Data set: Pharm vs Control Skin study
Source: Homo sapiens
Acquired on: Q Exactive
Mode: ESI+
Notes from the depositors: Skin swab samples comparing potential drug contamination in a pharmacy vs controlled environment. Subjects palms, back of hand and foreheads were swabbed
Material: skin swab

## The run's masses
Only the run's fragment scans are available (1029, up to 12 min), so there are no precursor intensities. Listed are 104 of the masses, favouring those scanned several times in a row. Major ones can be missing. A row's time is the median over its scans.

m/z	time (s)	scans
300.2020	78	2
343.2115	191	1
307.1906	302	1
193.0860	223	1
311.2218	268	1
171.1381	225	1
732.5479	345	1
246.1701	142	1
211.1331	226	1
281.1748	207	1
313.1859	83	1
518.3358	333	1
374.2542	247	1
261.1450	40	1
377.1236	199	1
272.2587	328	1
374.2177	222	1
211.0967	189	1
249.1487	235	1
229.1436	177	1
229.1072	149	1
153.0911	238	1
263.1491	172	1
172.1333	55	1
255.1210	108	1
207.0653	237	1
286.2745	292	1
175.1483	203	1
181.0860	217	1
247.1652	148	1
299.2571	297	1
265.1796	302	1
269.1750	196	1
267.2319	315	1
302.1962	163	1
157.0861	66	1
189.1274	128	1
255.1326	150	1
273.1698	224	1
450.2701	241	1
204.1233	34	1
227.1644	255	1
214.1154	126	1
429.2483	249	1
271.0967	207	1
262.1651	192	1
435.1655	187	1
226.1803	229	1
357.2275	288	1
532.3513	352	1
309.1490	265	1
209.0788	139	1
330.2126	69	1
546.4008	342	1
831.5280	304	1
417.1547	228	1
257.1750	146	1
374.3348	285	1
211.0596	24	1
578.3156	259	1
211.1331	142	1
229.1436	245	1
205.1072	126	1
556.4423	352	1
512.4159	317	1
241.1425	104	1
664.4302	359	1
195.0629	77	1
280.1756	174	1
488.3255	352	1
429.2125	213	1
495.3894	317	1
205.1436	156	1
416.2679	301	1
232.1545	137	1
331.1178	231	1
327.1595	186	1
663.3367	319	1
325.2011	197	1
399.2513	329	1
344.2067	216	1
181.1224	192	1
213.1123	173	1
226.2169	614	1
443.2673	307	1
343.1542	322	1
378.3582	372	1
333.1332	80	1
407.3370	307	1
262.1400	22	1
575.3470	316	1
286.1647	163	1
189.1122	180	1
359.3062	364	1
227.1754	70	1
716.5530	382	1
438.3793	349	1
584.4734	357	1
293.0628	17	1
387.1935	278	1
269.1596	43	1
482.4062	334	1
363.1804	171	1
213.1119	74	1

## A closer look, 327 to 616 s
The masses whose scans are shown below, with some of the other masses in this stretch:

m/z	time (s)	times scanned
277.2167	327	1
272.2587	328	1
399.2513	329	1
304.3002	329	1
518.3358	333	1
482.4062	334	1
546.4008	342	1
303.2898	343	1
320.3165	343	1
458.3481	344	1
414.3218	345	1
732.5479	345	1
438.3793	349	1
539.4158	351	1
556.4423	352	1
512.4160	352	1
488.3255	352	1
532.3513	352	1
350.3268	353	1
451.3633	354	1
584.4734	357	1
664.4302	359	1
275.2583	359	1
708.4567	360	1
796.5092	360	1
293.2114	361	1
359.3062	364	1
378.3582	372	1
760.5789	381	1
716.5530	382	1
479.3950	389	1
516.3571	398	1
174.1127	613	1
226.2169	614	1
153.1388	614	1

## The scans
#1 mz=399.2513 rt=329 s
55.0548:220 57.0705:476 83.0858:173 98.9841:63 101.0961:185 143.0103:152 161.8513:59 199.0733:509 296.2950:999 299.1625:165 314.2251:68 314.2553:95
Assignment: Likely Tri(butoxyethyl)phosphate, CCCCOCCOP(=O)(OCCOCCCC)OCCOCCCC (C18H39O7P, [M+H]+).
Annotated peaks:
- 299.1625 = C12H28O6P+ (piece *OP(=O)(OCCOCCCC)OCCOCCCC)
- 199.0733 = C6H16O5P+
- 143.0103 = C2H8O5P+
- 101.0961 = C6H13O+ (piece *CCOCCCC)
- 98.9841 = H4O4P+
- 83.0858 = C6H11+
- 57.0705 = C4H9+ (piece *CCCC)
- 55.0548 = C4H7+
Chance of each structure for C18H39O7P [M+H]+:
- Tri(butoxyethyl)phosphate, CCCCOCCOP(=O)(OCCOCCCC)OCCOCCCC (0.80)
- tris[2-(2-methylpropoxy)ethyl] phosphate, CC(C)COCCOP(=O)(OCCOCC(C)C)OCCOCC(C)C (0.05)
- none of these (0.15)

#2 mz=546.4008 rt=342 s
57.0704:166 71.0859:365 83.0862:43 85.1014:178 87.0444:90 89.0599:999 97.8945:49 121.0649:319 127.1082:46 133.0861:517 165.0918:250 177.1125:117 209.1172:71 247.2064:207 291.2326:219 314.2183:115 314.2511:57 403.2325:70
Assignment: C29H56NO8+; most likely C29H52O8 as [M+NH4]+. No structure assigned.
Annotated peaks:
- 403.2325 = C20H35O8+
- 291.2326 = C19H31O2+
- 247.2064 = C17H27O+
- 209.1172 = C12H17O3+
- 165.0918 = C10H13O2+
- 121.0649 = C8H9O+
- 87.0444 = C4H7O2+
- 85.1014 = C6H13+
- 83.0862 = C6H11+
- 71.0859 = C5H11+
- 57.0704 = C4H9+
Chance of each structure for C29H52O8 [M+NH4]+:
- CCCCCCCCCc1ccc(OCCOCCOCCOCCOCCOCCOCCO)cc1 (0.49)
- CCCCCCC(C)(C)c1ccc(OCCOCCOCCOCCOCCOCCOCCO)cc1 (0.06)
- CCC(C)CCC(CC)c1ccc(OCCOCCOCCOCCOCCOCCOCCO)cc1 (0.05)
- CC(C)CCCCCCc1ccc(OCCOCCOCCOCCOCCOCCOCCO)cc1 (0.03)
- none of these (0.37)

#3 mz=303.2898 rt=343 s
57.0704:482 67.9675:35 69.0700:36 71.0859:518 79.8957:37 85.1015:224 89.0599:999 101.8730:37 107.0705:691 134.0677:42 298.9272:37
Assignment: Tentatively 2-(2-tetradecoxyethoxy)ethanol, CCCCCCCCCCCCCCOCCOCCO or a related isomer (C18H38O3, [M+H]+).
Annotated peaks:
- 107.0705 = C4H11O3+
- 85.1015 = C6H13+
- 71.0859 = C5H11+
- 57.0704 = C4H9+
Chance of each structure for C18H38O3 [M+H]+:
- 2-(2-tetradecoxyethoxy)ethanol, CCCCCCCCCCCCCCOCCOCCO (0.35)
- none of these (0.65)

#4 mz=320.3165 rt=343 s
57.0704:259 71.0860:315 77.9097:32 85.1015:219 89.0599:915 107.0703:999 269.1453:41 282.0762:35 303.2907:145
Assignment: Appears at about the same time as scan 3, and the two masses fit one molecule, C18H38O3, as [M+H]+ there and [M+NH4]+ here. That would make the ion C18H42NO3+.
Annotated peaks:
- 107.0703 = C4H11O3+
- 85.1015 = C6H13+
- 71.0860 = C5H11+
- 57.0704 = C4H9+
Chance of each structure for C18H38O3 [M+NH4]+:
- 2-(2-tetradecoxyethoxy)ethanol, CCCCCCCCCCCCCCOCCOCCO (0.50)
- none of these (0.50)

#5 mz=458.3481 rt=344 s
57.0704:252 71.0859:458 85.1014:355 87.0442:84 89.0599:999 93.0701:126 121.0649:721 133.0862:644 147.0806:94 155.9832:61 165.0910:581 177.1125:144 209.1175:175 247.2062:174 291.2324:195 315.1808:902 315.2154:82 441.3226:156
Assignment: Ion formula C25H48NO6+; adduct and structure open.
Annotated peaks:
- 441.3226 = C25H45O6+
- 315.1808 = C16H27O6+
- 247.2062 = C17H27O+
- 209.1175 = C12H17O3+
- 165.0910 = C10H13O2+
- 147.0806 = C10H11O+
- 121.0649 = C8H9O+
- 93.0701 = C7H9+
- 87.0442 = C4H7O2+
- 85.1014 = C6H13+
- 71.0859 = C5H11+
- 57.0704 = C4H9+

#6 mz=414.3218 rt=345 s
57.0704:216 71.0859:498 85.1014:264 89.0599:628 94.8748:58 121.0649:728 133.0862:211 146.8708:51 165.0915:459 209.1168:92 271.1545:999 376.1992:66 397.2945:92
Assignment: Ion formula C23H44NO5+; adduct and structure open.
Annotated peaks:
- 397.2945 = C23H41O5+
- 271.1545 = C14H23O5+
- 209.1168 = C12H17O3+
- 165.0915 = C10H13O2+
- 121.0649 = C8H9O+
- 85.1014 = C6H13+
- 71.0859 = C5H11+
- 57.0704 = C4H9+

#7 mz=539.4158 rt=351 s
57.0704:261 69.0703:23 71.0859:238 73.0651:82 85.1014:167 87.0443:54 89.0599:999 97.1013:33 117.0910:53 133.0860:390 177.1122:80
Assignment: Ion formula C28H59O9+; adduct and structure open.
Annotated peaks:
- 177.1122 = C8H17O4+
- 133.0860 = C6H13O3+
- 117.0910 = C6H13O2+
- 89.0599 = C4H9O2+
- 87.0443 = C4H7O2+
- 85.1014 = C6H13+
- 73.0651 = C4H9O+
- 71.0859 = C5H11+
- 57.0704 = C4H9+

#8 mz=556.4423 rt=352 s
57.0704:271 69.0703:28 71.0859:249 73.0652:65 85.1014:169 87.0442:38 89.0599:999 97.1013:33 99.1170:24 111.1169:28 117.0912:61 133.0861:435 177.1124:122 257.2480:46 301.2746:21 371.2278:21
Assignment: [M+NH4]+ of C28H58O9; probably Octaethylene glycol monododecyl ether, CCCCCCCCCCCCOCCOCCOCCOCCOCCOCCOCCOCCO or a near isomer.
Annotated peaks:
- 257.2480 = C16H33O2+
- 177.1124 = C8H17O4+
- 133.0861 = C6H13O3+
- 117.0912 = C6H13O2+
- 89.0599 = C4H9O2+
- 85.1014 = C6H13+
- 73.0652 = C4H9O+
- 71.0859 = C5H11+
- 57.0704 = C4H9+

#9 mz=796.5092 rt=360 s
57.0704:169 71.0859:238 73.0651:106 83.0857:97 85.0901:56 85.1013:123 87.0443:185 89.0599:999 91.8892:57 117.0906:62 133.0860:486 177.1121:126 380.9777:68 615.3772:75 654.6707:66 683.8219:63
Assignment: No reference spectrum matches. No confident formula. Low-mass fragments fit 133.0860 C6H13O3+, 89.0599 C4H9O2+, 87.0443 C4H7O2+, 85.1013 C6H13+, 83.0857 C6H11+, 73.0651 C4H9O+, 71.0859 C5H11+. Possible markers: 133.0860 (polyethylene glycol unit), 89.0599 (polyethylene glycol unit).

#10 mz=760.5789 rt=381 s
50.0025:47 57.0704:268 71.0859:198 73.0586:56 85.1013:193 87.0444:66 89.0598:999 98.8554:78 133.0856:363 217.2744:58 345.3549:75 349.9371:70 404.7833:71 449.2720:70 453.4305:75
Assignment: C38H82NO13+; most likely C38H78O13 as [M+NH4]+. No structure assigned.
Annotated peaks:
- 133.0856 = C6H13O3+
- 89.0598 = C4H9O2+
- 87.0444 = C4H7O2+
- 85.1013 = C6H13+
- 71.0859 = C5H11+
- 57.0704 = C4H9+
Chance of each structure for C38H78O13 [M+NH4]+:
- CCCCCCCCCCCCCCOCCOCCOCCOCCOCCOCCOCCOCCOCCOCCOCCOCCO (0.46)
- CCCCCCCCCCCCOCCOCCOCCOCCOCCOCCOCCOCCOCCOCCOCCOCCOCC (0.04)
- none of these (0.50)

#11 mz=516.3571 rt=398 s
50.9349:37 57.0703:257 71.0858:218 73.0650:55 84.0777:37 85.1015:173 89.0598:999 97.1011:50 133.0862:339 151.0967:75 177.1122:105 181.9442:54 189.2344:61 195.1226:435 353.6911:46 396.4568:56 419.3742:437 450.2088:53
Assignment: Tentatively CCCCCCCCCCCCCCCCOCCOCCOCCOCCOS(=O)(=O)O or a related isomer (C24H50O8S, [M+NH4]+).
Annotated peaks:
- 419.3742 = C24H51O5+
- 195.1226 = C8H19O5+
- 177.1122 = C8H17O4+
- 151.0967 = C6H15O4+
- 133.0862 = C6H13O3+
- 97.1011 = C7H13+
- 89.0598 = C4H9O2+
- 85.1015 = C6H13+
- 73.0650 = C4H9O+
- 71.0858 = C5H11+
- 57.0703 = C4H9+

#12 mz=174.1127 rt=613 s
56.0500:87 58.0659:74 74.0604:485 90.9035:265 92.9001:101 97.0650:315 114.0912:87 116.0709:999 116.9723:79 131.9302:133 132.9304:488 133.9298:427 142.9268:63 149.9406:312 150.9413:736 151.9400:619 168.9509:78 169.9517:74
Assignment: Best ion formula, uncertain: C8H16NO3+. Some main peaks are unassigned, so the spectrum may be mixed.

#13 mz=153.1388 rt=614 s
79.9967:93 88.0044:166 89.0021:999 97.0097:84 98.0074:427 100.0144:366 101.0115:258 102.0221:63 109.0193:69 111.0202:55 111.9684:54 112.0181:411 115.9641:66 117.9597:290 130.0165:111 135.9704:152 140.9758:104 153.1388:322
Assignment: Best ion formula, uncertain: C9H17N2+. The call may need more than this one scan. Some main peaks are unassigned, so the spectrum may be mixed.

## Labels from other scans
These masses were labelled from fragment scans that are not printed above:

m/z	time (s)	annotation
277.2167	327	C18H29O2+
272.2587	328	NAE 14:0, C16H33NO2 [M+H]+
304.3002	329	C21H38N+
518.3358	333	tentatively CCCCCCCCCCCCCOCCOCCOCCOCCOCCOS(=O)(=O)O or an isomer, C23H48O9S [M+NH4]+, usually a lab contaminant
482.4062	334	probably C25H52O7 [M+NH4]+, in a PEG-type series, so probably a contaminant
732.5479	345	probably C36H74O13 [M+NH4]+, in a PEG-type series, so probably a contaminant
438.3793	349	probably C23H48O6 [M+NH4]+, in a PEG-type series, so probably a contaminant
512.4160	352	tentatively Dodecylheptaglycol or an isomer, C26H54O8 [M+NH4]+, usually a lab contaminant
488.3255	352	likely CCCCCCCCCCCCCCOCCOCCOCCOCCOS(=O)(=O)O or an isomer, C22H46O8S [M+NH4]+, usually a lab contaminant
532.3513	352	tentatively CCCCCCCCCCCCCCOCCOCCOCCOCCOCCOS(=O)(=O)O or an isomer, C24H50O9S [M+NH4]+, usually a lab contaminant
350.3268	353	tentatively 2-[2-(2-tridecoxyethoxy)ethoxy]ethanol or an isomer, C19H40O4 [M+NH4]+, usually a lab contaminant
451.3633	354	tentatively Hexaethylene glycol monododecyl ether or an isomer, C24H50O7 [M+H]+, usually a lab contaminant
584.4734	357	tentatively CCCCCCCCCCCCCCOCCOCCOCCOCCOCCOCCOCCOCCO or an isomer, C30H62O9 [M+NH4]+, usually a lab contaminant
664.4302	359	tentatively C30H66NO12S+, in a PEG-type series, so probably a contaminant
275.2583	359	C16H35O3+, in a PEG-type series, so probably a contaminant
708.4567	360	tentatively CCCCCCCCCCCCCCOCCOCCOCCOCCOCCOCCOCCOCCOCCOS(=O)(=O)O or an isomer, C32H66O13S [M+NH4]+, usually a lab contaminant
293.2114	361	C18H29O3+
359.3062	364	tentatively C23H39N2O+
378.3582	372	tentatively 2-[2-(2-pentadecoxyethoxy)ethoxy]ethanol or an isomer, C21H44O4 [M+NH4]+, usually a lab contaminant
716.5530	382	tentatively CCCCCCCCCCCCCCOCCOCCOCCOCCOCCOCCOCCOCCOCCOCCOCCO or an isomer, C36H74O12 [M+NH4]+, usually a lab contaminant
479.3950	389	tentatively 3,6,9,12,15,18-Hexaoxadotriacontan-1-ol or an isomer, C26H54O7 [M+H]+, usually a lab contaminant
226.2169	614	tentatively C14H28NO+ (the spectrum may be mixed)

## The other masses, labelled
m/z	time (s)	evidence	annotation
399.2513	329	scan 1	likely Tri(butoxyethyl)phosphate, C18H39O7P [M+H]+, usually a lab contaminant
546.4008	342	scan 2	probably C29H52O8 [M+NH4]+, in a PEG-type series, so probably a contaminant
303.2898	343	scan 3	tentatively 2-(2-tetradecoxyethoxy)ethanol or an isomer, C18H38O3 [M+H]+, usually a lab contaminant
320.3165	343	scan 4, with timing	probably [M+NH4]+ of the molecule that gives 303.2898 (tentatively 2-(2-tetradecoxyethoxy)ethanol or an isomer), usually a lab contaminant
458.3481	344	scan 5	C25H48NO6+, in a PEG-type series, so probably a contaminant
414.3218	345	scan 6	C23H44NO5+, in a PEG-type series, so probably a contaminant
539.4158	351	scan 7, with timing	probably [M+H]+ of the molecule that gives 556.4423 (likely Octaethylene glycol monododecyl ether or an isomer), usually a lab contaminant
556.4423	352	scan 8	likely Octaethylene glycol monododecyl ether or an isomer, C28H58O9 [M+NH4]+, usually a lab contaminant
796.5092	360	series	probably a PEG-type polymer or detergent, in a series 44.026 Da apart in neutral mass
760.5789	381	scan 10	probably C38H78O13 [M+NH4]+, in a PEG-type series, so probably a contaminant
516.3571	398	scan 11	tentatively CCCCCCCCCCCCCCCCOCCOCCOCCOCCOS(=O)(=O)O or an isomer, C24H50O8S [M+NH4]+, usually a lab contaminant
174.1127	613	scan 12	tentatively C8H16NO3+ (the spectrum may be mixed)
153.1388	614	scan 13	tentatively C9H17N2+ (the spectrum may be mixed)

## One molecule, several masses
- At 343 s, 2 masses probably come from one molecule, tentatively 2-(2-tetradecoxyethoxy)ethanol or an isomer (C18H38O3), usually a lab contaminant: 303.2898 [M+H]+ and 320.3165 [M+NH4]+.
- At 352 s, 2 masses probably come from one molecule, likely Octaethylene glycol monododecyl ether or an isomer (C28H58O9), usually a lab contaminant: 556.4423 [M+NH4]+ and 539.4158 [M+H]+.